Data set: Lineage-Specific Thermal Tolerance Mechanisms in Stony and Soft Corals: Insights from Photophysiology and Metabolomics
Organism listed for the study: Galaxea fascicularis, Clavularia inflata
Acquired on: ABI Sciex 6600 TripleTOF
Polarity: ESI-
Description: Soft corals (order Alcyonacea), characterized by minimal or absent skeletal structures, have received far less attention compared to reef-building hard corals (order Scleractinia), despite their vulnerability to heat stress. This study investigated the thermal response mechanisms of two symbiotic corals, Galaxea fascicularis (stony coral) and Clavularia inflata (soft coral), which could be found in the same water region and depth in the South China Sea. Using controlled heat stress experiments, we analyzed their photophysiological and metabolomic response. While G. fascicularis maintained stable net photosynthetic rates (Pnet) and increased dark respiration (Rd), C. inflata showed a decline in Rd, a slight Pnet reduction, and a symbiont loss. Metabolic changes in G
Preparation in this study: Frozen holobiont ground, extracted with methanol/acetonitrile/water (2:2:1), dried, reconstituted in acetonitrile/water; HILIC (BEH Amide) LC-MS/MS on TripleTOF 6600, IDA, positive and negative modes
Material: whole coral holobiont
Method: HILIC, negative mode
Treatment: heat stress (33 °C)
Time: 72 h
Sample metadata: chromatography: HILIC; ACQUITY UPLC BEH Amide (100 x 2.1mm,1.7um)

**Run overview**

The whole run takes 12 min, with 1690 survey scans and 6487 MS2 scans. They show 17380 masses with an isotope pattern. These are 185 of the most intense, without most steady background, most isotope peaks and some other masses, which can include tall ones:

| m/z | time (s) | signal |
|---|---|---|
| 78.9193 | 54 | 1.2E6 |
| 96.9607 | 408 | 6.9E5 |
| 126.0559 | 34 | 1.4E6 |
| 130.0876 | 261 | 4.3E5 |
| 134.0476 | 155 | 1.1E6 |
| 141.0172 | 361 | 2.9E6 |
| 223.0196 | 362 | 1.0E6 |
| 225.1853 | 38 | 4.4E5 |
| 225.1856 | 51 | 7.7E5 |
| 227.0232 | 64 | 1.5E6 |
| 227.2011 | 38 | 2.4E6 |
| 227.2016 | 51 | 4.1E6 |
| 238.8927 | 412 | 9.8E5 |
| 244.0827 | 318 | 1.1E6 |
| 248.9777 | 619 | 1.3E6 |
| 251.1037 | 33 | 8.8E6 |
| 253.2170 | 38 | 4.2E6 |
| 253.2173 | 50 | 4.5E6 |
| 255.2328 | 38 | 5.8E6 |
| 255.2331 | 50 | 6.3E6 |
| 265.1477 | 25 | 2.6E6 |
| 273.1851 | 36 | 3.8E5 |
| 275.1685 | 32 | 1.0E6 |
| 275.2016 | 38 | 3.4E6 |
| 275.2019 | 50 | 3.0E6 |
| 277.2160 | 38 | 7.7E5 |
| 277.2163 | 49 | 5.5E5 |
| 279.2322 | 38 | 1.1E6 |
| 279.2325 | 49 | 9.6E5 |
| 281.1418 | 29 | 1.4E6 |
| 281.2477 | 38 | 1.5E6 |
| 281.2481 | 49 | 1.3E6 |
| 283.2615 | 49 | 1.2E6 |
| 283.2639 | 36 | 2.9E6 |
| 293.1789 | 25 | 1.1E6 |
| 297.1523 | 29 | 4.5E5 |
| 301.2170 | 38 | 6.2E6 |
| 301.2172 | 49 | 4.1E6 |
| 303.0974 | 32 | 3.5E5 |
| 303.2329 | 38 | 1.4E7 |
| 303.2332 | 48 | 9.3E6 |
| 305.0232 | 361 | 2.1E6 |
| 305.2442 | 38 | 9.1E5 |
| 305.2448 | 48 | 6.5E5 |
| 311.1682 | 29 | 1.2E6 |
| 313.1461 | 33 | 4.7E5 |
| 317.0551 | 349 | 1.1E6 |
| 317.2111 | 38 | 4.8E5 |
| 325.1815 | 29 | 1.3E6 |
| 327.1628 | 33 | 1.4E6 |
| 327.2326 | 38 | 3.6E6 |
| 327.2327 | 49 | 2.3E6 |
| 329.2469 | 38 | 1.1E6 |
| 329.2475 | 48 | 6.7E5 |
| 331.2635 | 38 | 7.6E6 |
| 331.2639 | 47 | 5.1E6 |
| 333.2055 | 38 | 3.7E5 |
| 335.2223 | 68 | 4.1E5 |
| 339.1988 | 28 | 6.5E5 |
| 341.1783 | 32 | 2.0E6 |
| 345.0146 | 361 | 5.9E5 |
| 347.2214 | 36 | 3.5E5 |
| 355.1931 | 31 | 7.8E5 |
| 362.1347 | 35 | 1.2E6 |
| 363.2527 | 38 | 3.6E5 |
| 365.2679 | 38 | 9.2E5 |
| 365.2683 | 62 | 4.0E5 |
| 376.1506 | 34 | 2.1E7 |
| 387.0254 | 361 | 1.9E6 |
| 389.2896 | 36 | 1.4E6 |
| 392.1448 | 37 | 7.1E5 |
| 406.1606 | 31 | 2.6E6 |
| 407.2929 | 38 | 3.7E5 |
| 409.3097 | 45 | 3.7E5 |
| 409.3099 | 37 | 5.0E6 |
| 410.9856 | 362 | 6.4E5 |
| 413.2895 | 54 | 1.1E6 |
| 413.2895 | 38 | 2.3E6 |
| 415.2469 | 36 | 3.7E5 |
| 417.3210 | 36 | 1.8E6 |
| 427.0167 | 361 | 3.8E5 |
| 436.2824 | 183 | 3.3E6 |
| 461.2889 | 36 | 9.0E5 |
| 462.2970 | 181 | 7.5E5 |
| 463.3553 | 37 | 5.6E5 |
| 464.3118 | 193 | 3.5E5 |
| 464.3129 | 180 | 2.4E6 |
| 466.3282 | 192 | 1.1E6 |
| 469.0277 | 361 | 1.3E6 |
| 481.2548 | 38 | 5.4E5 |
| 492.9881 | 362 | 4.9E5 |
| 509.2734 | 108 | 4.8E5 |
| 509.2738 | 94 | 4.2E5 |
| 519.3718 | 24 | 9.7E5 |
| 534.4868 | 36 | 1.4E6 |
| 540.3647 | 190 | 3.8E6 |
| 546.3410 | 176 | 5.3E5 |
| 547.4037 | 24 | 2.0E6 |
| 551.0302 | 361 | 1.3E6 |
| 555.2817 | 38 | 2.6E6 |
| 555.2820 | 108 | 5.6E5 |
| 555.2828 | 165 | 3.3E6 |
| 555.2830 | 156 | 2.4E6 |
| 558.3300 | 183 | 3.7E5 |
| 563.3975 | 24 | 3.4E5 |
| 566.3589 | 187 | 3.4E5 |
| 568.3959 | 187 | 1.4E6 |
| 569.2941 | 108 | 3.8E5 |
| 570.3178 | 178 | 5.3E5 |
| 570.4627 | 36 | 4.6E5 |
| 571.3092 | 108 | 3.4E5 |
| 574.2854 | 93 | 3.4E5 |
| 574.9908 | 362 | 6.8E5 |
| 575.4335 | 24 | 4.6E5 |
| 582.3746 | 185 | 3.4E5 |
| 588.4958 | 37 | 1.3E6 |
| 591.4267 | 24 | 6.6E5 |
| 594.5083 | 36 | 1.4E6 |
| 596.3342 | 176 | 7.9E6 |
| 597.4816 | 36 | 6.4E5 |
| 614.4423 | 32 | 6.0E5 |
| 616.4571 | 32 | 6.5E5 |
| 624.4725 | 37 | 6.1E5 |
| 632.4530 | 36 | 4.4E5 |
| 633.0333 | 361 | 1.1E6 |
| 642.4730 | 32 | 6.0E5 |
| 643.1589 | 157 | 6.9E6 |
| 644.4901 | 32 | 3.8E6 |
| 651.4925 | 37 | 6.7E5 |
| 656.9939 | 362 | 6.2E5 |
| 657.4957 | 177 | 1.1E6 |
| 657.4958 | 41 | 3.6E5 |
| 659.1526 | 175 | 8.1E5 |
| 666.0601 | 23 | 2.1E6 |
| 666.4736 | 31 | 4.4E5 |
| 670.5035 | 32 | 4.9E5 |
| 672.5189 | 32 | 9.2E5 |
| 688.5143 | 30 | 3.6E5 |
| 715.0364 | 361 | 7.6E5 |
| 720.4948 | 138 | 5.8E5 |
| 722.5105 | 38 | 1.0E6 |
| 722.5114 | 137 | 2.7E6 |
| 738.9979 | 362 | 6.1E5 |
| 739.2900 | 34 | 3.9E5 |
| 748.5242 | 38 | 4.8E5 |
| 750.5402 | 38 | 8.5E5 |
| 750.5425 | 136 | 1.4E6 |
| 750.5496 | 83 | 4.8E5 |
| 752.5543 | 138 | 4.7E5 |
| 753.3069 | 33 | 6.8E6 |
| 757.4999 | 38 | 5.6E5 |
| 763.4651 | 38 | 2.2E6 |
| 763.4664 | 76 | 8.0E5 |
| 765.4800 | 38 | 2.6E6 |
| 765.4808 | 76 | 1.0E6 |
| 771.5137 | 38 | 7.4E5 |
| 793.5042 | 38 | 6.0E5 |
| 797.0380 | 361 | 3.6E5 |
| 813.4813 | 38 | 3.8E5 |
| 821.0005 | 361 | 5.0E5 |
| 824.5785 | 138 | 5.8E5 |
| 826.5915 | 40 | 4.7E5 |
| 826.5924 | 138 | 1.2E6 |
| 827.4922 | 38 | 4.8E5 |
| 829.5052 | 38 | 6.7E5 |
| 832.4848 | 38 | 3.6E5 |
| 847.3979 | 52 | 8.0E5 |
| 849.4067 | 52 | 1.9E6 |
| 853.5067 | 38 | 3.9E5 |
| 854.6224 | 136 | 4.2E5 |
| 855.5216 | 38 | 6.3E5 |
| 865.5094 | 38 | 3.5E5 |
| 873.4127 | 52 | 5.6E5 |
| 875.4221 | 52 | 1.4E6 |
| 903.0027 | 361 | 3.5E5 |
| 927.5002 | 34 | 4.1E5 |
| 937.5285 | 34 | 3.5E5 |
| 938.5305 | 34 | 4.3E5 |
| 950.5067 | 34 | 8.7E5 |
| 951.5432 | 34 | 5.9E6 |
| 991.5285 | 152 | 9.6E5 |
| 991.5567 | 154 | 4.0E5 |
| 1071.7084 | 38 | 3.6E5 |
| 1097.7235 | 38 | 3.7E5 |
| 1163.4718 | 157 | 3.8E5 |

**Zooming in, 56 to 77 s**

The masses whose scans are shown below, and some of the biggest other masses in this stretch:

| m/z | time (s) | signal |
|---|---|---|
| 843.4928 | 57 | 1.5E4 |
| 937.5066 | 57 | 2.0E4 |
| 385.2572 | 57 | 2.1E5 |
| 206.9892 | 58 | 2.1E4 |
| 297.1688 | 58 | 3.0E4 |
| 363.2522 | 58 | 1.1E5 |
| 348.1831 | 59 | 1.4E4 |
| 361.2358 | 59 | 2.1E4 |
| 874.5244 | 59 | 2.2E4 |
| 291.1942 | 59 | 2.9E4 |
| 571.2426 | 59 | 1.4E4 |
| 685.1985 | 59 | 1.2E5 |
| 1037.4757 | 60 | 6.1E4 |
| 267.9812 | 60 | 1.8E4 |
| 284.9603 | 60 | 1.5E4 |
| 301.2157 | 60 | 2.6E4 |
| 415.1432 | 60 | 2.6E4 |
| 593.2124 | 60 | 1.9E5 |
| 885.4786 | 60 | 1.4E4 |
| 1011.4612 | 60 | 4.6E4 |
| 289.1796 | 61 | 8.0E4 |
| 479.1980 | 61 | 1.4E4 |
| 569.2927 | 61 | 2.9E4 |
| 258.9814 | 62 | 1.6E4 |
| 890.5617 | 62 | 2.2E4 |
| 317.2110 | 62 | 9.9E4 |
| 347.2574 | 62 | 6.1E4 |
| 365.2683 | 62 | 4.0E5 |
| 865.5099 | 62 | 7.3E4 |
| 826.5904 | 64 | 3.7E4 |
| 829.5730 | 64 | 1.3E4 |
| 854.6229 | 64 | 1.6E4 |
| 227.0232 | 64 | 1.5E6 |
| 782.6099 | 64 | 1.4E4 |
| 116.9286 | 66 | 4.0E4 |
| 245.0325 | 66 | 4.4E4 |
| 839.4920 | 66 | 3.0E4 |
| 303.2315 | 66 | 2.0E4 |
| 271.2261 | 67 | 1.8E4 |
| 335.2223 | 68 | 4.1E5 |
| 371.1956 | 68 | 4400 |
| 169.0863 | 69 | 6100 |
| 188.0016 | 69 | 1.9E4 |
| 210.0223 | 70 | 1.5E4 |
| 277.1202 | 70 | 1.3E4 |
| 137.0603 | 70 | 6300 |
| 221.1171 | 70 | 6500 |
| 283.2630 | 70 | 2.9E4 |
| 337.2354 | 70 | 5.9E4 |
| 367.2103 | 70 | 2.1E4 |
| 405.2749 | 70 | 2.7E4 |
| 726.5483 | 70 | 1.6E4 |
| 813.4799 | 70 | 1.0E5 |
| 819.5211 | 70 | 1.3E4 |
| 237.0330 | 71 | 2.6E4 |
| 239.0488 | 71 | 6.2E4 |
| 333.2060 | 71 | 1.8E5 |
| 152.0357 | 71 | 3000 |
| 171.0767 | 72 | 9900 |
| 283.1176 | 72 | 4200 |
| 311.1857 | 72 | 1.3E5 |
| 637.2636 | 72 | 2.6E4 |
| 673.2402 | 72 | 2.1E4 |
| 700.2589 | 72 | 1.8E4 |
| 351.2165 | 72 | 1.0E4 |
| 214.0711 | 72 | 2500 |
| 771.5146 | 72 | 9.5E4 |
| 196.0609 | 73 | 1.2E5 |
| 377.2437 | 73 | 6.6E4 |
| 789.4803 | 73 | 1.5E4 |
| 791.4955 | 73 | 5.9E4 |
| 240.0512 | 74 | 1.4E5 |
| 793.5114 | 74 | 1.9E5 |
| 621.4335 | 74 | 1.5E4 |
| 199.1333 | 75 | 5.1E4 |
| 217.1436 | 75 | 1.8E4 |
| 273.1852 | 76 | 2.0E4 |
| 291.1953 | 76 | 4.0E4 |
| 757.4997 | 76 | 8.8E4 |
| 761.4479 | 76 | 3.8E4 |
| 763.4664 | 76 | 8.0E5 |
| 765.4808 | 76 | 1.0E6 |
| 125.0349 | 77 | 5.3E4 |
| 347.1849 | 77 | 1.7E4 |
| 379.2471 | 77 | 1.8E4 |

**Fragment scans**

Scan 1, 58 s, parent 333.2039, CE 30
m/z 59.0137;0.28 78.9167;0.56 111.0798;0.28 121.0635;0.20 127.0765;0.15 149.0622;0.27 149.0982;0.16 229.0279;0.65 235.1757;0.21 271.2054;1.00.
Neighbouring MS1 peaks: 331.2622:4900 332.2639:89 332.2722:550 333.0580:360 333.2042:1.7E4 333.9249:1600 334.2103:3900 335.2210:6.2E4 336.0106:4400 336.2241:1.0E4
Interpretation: The ion is C20H29O4-. A better scan would help confirm this.
Peaks:
271.2054 = C19H27O-
149.0982 = C10H13O-
149.0622 = C9H9O2-
127.0765 = C7H11O2-
111.0798 = C7H11O-
59.0137 = C2H3O2-

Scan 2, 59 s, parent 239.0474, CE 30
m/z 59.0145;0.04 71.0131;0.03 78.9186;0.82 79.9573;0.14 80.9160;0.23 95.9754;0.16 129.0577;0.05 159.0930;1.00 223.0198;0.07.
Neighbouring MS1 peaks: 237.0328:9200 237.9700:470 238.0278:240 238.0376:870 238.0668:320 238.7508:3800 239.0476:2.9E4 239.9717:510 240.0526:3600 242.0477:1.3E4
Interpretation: Likely 2-(1H-indol-3-yl)ethylsulfamic acid, O=S(=O)(O)NCCc1c[nH]c2ccccc12 (C10H12N2O3S, [M-H]-).
Peaks:
223.0198 = C9H7N2O3S-
159.0930 = C10H11N2- from *NCCc1c[nH]c2ccccc12
Possible structures for C10H12N2O3S [M-H]- (probability):
2-(1H-indol-3-yl)ethylsulfamic acid, O=S(=O)(O)NCCc1c[nH]c2ccccc12 (74%)
not listed (26%)

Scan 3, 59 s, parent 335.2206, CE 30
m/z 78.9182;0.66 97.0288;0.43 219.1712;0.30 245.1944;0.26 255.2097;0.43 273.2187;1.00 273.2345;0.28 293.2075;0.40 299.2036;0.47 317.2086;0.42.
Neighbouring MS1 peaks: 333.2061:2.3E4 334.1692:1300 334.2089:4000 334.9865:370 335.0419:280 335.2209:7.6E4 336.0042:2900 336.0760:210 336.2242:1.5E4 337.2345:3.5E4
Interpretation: Likely formula C20H32O4 ([M-H]-, ion C20H31O4-).
Peaks:
317.2086 = C20H29O3-
299.2036 = C20H27O2-
273.2187 = C19H29O-
255.2097 = C19H27-
97.0288 = C5H5O2-

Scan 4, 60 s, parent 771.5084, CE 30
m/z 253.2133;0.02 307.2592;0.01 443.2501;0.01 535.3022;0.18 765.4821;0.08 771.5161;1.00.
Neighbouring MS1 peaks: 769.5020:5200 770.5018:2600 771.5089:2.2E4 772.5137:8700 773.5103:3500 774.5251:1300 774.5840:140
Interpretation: Likely formula C42H77O10P ([M-H]-, ion C42H76O10P-). A better scan would help confirm this.
Peaks:
771.5161 = C42H76O10P- precursor
535.3022 = C26H48O9P-

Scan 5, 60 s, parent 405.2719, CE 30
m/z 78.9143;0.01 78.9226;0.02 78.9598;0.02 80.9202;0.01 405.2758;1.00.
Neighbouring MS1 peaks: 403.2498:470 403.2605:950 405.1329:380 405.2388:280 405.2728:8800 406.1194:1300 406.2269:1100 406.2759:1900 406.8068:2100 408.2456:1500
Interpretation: Best ion formula, uncertain: C21H42O5P-. A better scan would help confirm this.

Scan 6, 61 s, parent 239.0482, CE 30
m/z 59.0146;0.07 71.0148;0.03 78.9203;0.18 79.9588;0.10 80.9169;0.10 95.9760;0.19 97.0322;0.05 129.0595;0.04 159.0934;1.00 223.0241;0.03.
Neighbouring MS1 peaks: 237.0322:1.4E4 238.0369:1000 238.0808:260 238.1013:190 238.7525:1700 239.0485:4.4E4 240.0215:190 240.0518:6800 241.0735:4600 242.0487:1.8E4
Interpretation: Likely 2-(1H-indol-3-yl)ethylsulfamic acid, O=S(=O)(O)NCCc1c[nH]c2ccccc12 (C10H12N2O3S, [M-H]-). Likely class: Indoles and derivatives.
Peaks:
159.0934 = C10H11N2- from *NCCc1c[nH]c2ccccc12
59.0146 = C2H3O2-
Possible structures for C10H12N2O3S [M-H]- (probability):
2-(1H-indol-3-yl)ethylsulfamic acid, O=S(=O)(O)NCCc1c[nH]c2ccccc12 (74%)
not listed (26%)

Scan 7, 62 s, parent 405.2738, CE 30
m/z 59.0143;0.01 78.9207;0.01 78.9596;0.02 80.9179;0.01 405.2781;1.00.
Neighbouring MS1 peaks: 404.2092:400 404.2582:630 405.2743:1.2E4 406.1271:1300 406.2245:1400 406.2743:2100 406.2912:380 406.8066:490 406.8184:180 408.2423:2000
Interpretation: Best ion formula, uncertain: C21H42O5P-. A better scan would help confirm this.
Peaks:
405.2781 = C21H42O5P- precursor
78.9596 = O3P-
59.0143 = C2H3O2-

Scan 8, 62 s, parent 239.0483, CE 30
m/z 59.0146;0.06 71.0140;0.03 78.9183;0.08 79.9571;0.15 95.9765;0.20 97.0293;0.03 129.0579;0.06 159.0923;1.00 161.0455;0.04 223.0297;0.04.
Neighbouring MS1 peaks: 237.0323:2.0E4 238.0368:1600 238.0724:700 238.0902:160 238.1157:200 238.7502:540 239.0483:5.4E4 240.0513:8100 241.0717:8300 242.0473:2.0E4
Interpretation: Likely 2-(1H-indol-3-yl)ethylsulfamic acid, O=S(=O)(O)NCCc1c[nH]c2ccccc12 (C10H12N2O3S, [M-H]-). Likely class: Indoles and derivatives.
Peaks:
159.0923 = C10H11N2- from *NCCc1c[nH]c2ccccc12
59.0146 = C2H3O2-
Possible structures for C10H12N2O3S [M-H]- (probability):
2-(1H-indol-3-yl)ethylsulfamic acid, O=S(=O)(O)NCCc1c[nH]c2ccccc12 (73%)
not listed (27%)

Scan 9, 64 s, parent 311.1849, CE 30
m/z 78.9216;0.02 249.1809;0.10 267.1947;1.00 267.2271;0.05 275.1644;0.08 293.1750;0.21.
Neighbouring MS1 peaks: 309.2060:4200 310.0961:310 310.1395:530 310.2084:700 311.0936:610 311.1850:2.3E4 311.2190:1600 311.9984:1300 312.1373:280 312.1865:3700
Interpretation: Likely formula C17H28O5 ([M-H]-, ion C17H27O5-).
Peaks:
293.1750 = C17H25O4-
275.1644 = C17H23O3-
267.1947 = C16H27O3-
Possible structures for C17H28O5 [M-H]- (probability):
11-(2-hydroxy-3,4-dimethyl-5-oxofuran-2-yl)undecanoic acid, CC1=C(C)C(O)(CCCCCCCCCCC(=O)O)OC1=O (35%)
not listed (65%)

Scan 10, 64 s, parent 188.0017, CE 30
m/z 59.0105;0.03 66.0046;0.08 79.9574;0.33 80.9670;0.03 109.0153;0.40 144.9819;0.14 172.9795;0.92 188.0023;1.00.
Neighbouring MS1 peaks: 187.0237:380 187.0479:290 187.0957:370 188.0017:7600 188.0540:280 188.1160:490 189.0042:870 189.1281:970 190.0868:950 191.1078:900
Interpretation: Likely formula C6H7NO4S ([M-H]-, ion C6H6NO4S-).
Possible structures for C6H7NO4S [M-H]- (probability):
5-methoxypyridine-3-sulfonic acid, COc1cncc(S(=O)(=O)O)c1 (22%)
6-methoxypyridine-3-sulfonic acid, COc1ccc(S(=O)(=O)O)cn1 (17%)
not listed (61%)

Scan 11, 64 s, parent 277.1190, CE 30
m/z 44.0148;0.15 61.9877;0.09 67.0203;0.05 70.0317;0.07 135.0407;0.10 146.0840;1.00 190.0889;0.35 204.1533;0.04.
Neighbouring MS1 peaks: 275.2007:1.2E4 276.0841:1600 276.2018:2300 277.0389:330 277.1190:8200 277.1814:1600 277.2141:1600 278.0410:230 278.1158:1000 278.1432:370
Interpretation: Ranked ion formulas (unconfirmed): C14H17N2O4-, score 0.84. The first would be C14H18N2O4 as [M-H]-. Assuming C14H17N2O4-: fragment formulas: 190.0889 C11H12NO2-, 135.0407 C3H7N2O4-, 67.0203 C4H3O-, 44.0148 CH2NO-. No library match.

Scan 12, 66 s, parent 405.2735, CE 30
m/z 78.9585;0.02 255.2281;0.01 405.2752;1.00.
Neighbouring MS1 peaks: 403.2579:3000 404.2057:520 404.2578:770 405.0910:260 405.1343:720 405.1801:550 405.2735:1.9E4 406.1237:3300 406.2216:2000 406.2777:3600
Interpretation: Best ion formula, uncertain: C21H42O5P-.
Peaks:
405.2752 = C21H42O5P- precursor
78.9585 = O3P-
Possible structures for C21H43O5P [M-H]- (probability):
1-octadecoxyprop-1-enyl dihydrogen phosphate, CC=C(OCCCCCCCCCCCCCCCCCC)OP(=O)(O)O (7%)
3-octadecoxyprop-1-enyl dihydrogen phosphate, CCCCCCCCCCCCCCCCCCOCC=COP(=O)(O)O (4%)
not listed (89%)

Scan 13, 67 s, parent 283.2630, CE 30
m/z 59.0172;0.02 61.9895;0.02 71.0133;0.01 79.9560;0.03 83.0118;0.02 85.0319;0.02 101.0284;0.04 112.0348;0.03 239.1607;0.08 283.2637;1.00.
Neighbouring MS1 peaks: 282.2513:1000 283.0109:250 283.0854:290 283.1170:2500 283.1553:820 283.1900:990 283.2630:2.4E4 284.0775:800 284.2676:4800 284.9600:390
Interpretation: The ion is C18H35O2-. A better scan would help confirm this.

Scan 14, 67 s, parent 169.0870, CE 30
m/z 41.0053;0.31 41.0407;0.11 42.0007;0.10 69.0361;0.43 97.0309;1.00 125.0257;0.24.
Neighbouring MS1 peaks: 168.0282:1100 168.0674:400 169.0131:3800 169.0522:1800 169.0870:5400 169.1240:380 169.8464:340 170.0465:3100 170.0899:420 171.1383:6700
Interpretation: Best ion formula, uncertain: C9H13O3-. Possibly formed in the source. The spectrum may be mixed.
Peaks:
125.0257 = C6H5O3-
97.0309 = C5H5O2-
69.0361 = C4H5O-
41.0407 = C3H5-

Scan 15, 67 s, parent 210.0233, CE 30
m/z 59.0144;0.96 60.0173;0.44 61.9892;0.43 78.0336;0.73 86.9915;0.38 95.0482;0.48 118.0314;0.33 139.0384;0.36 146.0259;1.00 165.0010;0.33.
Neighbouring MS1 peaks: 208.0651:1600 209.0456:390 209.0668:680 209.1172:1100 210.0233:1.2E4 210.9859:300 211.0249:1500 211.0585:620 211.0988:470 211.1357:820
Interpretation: Best ion formula, uncertain: C9H8NO3S-. A better scan would help confirm this.
Peaks:
165.0010 = C8H5O2S-
139.0384 = C7H7O3-
95.0482 = C6H7O-
86.9915 = C3H3OS-
78.0336 = C5H4N-
59.0144 = C2H3O2-

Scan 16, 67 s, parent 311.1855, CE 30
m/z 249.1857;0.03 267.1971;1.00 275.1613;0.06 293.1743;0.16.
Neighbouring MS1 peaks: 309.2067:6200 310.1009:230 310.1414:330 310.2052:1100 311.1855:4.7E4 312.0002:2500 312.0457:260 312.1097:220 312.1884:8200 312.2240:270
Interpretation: Likely formula C17H28O5 ([M-H]-, ion C17H27O5-).
Peaks:
293.1743 = C17H25O4-
267.1971 = C16H27O3-
Possible structures for C17H28O5 [M-H]- (probability):
11-(2-hydroxy-3,4-dimethyl-5-oxofuran-2-yl)undecanoic acid, CC1=C(C)C(O)(CCCCCCCCCCC(=O)O)OC1=O (35%)
not listed (65%)

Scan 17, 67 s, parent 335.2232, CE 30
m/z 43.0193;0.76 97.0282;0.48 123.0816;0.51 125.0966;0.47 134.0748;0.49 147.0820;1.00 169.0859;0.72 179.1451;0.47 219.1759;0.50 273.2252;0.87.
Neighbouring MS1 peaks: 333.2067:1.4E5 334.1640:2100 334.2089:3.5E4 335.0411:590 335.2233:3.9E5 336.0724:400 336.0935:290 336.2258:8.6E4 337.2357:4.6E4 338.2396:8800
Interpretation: Likely formula C20H32O4 ([M-H]-, ion C20H31O4-).
Peaks:
273.2252 = C19H29O-
219.1759 = C15H23O-
179.1451 = C12H19O-
169.0859 = C9H13O3-
147.0820 = C10H11O-
125.0966 = C8H13O-
123.0816 = C8H11O-
97.0282 = C5H5O2-
43.0193 = C2H3O-

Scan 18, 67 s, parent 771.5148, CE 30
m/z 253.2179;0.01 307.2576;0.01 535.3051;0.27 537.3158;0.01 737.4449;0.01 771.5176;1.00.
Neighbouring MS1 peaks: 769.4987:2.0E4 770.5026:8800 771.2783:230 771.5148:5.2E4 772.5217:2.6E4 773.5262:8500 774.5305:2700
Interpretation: Likely formula C42H77O10P ([M-H]-, ion C42H76O10P-). A better scan would help confirm this.
Peaks:
771.5176 = C42H76O10P- precursor
535.3051 = C26H48O9P-
253.2179 = C16H29O2-

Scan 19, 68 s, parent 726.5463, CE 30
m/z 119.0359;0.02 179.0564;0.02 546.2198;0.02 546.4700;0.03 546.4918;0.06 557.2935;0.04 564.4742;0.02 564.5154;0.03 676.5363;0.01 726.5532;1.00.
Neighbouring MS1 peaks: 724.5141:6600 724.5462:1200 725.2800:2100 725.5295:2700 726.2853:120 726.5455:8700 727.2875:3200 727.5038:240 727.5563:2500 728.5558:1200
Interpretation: Best ion formula, uncertain: C41H76NO9-.
Peaks:
726.5532 = C41H76NO9- precursor
676.5363 = C37H74NO9-
564.5154 = C39H66NO-
564.4742 = C38H62NO2-
546.4918 = C35H64NO3-
179.0564 = C6H11O6-
119.0359 = C4H7O4-

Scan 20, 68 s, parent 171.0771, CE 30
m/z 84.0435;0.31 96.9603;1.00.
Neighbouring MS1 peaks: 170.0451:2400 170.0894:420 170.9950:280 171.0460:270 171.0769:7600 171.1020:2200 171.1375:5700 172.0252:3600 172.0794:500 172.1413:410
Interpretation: The ion is C7H11N2O3-. A better scan would help confirm this. Some main peaks are unassigned, so the spectrum may be mixed. The spectrum may be mixed.

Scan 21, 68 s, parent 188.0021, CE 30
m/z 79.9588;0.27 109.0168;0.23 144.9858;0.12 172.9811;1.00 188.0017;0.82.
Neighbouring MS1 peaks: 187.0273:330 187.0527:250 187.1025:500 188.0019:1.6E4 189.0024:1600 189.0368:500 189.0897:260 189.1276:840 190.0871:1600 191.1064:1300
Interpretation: Best ion formula, uncertain: C6H6NO4S-. A better scan would help confirm this.

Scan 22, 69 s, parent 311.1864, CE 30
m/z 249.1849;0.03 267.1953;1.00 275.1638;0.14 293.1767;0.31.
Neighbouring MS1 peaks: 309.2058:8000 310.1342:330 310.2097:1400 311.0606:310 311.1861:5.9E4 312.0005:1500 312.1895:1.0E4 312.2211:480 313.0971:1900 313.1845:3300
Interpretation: Likely formula C17H28O5 ([M-H]-, ion C17H27O5-).
Peaks:
293.1767 = C17H25O4-
275.1638 = C17H23O3-
267.1953 = C16H27O3-
Possible structures for C17H28O5 [M-H]- (probability):
11-(2-hydroxy-3,4-dimethyl-5-oxofuran-2-yl)undecanoic acid, CC1=C(C)C(O)(CCCCCCCCCCC(=O)O)OC1=O (35%)
not listed (65%)

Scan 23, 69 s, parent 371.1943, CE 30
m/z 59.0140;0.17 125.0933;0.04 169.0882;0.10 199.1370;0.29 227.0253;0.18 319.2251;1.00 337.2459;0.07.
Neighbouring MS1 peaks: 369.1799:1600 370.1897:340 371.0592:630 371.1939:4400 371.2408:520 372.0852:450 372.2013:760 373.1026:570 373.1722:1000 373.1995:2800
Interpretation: Likely formula C20H32O4 ([M+Cl]-, ion C20H32ClO4-). This ion alone may not settle the call.
Peaks:
319.2251 = C20H31O3-
169.0882 = C9H13O3-
59.0140 = C2H3O2-

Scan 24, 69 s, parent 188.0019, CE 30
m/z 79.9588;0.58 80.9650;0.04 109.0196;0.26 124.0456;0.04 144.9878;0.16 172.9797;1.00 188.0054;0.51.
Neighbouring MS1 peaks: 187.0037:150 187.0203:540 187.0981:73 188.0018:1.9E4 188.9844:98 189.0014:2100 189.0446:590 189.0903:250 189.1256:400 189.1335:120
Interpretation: Ranked ion formulas (unconfirmed): C6H6NO4S-, score 0.75. The first would be C6H7NO4S as [M-H]-. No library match.

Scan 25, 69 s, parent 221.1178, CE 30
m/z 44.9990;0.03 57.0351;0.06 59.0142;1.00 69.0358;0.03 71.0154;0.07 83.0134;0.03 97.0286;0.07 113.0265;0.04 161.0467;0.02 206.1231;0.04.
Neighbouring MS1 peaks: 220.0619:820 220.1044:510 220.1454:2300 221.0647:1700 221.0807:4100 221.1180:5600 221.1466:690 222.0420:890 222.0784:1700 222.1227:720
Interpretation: Likely formula C13H18O3 ([M-H]-, ion C13H17O3-). The spectrum may be mixed.
Peaks:
97.0286 = C5H5O2-
71.0154 = C3H3O2-
59.0142 = C2H3O2-
57.0351 = C3H5O-

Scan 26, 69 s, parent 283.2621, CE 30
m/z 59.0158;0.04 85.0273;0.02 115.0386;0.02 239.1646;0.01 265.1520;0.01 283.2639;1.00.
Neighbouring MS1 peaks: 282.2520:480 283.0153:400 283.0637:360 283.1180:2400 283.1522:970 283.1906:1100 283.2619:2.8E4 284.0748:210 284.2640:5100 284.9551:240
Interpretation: Best ion formula, uncertain: C18H35O2-.

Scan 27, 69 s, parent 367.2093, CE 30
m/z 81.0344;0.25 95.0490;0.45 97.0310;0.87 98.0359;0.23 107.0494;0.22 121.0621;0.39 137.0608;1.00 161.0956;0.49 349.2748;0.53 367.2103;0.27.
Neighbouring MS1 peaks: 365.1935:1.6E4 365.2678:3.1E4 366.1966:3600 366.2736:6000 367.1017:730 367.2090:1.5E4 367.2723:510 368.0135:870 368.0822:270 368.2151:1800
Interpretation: Likely formula C20H32O6 ([M-H]-, ion C20H31O6-). A better scan would help confirm this.
Peaks:
367.2103 = C20H31O6- precursor
161.0956 = C11H13O-
137.0608 = C8H9O2-
107.0494 = C7H7O-
97.0310 = C5H5O2-
95.0490 = C6H7O-
81.0344 = C5H5O-

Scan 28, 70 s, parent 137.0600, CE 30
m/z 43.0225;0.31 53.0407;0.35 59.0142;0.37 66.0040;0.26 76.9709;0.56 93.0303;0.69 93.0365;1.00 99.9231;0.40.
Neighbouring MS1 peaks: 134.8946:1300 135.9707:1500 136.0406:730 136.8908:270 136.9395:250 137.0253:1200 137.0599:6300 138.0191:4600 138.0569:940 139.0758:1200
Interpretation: Comes out with scan 27, which has this ion among its fragments, so it may be a piece broken off in the ion source. Going by this scan only: The ion is C8H9O2-. A better scan would help confirm this. Some main peaks are unassigned, so the spectrum may be mixed.

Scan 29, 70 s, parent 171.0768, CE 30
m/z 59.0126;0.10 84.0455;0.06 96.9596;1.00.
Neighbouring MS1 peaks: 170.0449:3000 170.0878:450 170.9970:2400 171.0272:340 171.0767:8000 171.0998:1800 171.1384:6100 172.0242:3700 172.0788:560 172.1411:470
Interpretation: The ion is C7H11N2O3-. A better scan would help confirm this. Some main peaks are unassigned, so the spectrum may be mixed. The spectrum may be mixed.

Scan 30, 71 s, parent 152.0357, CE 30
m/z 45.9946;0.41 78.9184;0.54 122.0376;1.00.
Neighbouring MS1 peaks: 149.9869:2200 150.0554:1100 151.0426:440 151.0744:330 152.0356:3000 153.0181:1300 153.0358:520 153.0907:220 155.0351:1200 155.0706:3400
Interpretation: Best ion formula, uncertain: C7H6NO3-.

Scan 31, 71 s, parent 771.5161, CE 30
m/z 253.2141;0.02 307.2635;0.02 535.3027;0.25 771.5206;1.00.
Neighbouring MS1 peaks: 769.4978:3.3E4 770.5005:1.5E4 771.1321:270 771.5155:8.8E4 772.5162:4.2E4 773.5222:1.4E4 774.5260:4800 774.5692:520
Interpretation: Likely formula C42H77O10P ([M-H]-, ion C42H76O10P-). A better scan would help confirm this.
Peaks:
771.5206 = C42H76O10P- precursor
535.3027 = C26H48O9P-
307.2635 = C20H35O2-
253.2141 = C16H29O2-

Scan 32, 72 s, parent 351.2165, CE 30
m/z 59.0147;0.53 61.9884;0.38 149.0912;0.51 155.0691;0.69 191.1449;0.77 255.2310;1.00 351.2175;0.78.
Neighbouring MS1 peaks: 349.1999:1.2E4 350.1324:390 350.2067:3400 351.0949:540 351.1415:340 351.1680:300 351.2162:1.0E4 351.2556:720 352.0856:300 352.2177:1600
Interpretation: The ion is C20H31O5-. A better scan would help confirm this.

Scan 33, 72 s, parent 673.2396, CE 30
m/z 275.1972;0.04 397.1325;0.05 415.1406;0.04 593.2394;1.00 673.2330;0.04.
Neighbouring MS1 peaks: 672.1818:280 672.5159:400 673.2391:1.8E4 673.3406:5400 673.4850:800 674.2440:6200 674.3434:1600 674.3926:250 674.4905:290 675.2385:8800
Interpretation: Ranked ion formulas (unconfirmed): C36H37N2O11-, score 0.10. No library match.

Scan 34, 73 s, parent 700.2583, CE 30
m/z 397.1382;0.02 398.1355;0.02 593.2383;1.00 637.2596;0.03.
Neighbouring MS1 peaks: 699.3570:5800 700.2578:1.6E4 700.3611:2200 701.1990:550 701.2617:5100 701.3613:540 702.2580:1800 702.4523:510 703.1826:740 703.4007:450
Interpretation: Ranked ion formulas (unconfirmed): C35H42NO14-, score 0.22. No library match.

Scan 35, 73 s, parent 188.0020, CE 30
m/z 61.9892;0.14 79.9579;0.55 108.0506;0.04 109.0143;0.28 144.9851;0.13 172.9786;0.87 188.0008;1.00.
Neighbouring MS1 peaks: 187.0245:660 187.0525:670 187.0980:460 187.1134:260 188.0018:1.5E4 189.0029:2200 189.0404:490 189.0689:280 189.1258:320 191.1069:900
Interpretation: The ion is C6H6NO4S-.

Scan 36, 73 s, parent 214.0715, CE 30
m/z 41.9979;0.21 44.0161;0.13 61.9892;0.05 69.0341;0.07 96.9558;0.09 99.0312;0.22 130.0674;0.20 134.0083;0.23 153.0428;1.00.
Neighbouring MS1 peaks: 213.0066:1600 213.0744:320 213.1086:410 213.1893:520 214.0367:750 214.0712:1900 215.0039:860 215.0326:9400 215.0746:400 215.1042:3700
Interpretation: Best ion formula, uncertain: C9H12NO5-. This ion alone may not settle the call.
Peaks:
134.0083 = C3H4NO5-
69.0341 = C4H5O-
41.9979 = CNO-

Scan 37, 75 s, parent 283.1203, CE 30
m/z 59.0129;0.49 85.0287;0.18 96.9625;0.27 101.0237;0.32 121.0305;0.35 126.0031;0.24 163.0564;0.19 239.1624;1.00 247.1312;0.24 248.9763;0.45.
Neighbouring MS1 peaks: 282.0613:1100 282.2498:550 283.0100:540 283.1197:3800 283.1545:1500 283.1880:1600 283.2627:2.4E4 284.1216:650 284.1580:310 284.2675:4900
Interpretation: Best ion formula, uncertain: C14H19O6-. A better scan would help confirm this. The spectrum may be mixed.

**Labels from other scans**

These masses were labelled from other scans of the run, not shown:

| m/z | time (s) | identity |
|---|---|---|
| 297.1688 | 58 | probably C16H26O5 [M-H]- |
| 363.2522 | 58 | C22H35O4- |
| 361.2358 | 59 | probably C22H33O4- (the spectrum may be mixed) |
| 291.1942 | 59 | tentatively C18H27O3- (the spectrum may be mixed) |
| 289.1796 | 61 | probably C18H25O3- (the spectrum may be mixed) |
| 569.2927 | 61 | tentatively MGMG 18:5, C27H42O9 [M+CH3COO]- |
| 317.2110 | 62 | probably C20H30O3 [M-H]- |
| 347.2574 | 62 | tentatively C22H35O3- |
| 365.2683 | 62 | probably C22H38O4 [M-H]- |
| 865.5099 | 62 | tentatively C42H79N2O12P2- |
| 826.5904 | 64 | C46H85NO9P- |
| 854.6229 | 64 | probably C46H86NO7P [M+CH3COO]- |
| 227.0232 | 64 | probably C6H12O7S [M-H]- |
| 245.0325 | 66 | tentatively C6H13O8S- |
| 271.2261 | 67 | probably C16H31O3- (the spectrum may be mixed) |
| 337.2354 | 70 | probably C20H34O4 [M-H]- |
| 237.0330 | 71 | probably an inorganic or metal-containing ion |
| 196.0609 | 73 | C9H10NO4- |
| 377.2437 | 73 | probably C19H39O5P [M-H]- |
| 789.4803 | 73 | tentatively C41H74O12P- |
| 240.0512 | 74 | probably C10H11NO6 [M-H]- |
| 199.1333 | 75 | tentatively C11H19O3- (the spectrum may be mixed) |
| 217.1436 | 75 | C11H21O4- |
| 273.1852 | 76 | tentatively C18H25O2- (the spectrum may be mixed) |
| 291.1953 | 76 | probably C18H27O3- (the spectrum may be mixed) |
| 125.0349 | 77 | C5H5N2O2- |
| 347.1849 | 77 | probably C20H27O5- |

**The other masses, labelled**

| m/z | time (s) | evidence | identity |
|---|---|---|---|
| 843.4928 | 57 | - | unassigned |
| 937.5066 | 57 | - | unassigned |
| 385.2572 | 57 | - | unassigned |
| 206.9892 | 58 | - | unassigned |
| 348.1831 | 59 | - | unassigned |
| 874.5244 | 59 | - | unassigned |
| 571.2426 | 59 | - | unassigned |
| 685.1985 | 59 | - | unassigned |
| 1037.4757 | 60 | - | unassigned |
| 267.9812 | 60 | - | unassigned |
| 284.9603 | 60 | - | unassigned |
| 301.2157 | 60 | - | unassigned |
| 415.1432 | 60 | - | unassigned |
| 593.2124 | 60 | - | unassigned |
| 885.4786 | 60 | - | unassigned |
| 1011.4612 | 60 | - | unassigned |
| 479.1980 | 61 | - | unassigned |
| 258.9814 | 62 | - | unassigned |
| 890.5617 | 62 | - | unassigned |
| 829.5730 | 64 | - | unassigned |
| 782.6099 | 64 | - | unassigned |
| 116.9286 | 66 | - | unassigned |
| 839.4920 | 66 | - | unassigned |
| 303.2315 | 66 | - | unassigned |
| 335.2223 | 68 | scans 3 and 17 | probably C20H32O4 [M-H]- |
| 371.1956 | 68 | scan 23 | probably C20H32O4 [M+Cl]- |
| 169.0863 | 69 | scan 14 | tentatively C9H13O3- (the spectrum may be mixed) |
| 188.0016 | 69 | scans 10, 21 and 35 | probably C6H7NO4S [M-H]- |
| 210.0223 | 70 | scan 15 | tentatively C9H8NO3S- |
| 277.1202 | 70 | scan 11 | unassigned |
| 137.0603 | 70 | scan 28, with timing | C8H9O2-, probably an in-source fragment of the molecule that gives 367.2103 (C20H32O6) |
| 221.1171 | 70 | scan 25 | probably C13H18O3 [M-H]- (the spectrum may be mixed) |
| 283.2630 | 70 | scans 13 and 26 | probably C18H35O2- |
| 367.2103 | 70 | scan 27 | probably C20H32O6 [M-H]- |
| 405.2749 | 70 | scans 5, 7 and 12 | tentatively C21H42O5P- |
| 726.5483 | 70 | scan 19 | tentatively C41H76NO9- |
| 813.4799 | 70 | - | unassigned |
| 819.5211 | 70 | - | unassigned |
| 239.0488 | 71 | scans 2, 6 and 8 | likely 2-(1H-indol-3-yl)ethylsulfamic acid, C10H12N2O3S [M-H]- |
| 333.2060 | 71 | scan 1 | probably C20H29O4- |
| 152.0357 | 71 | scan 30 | tentatively C7H6NO3- |
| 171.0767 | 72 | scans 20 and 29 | probably C7H11N2O3- (the spectrum may be mixed) |
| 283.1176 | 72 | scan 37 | tentatively C14H19O6- (the spectrum may be mixed) |
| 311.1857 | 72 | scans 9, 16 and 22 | probably C17H28O5 [M-H]- |
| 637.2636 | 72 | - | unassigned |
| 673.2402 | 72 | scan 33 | unassigned |
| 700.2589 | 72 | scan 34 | unassigned |
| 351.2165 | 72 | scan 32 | probably C20H31O5- |
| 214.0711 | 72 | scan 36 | tentatively C9H12NO5- |
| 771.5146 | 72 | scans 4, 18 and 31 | probably C42H77O10P [M-H]- |
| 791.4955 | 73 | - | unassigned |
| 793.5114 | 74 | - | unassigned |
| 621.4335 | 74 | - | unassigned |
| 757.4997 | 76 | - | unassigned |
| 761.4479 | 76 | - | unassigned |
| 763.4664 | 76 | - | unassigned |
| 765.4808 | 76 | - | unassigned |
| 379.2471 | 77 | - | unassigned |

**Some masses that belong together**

- At 70 s, 2 masses probably come from one molecule, C20H32O6: 367.2103 [M-H]- and 137.0603 fragment.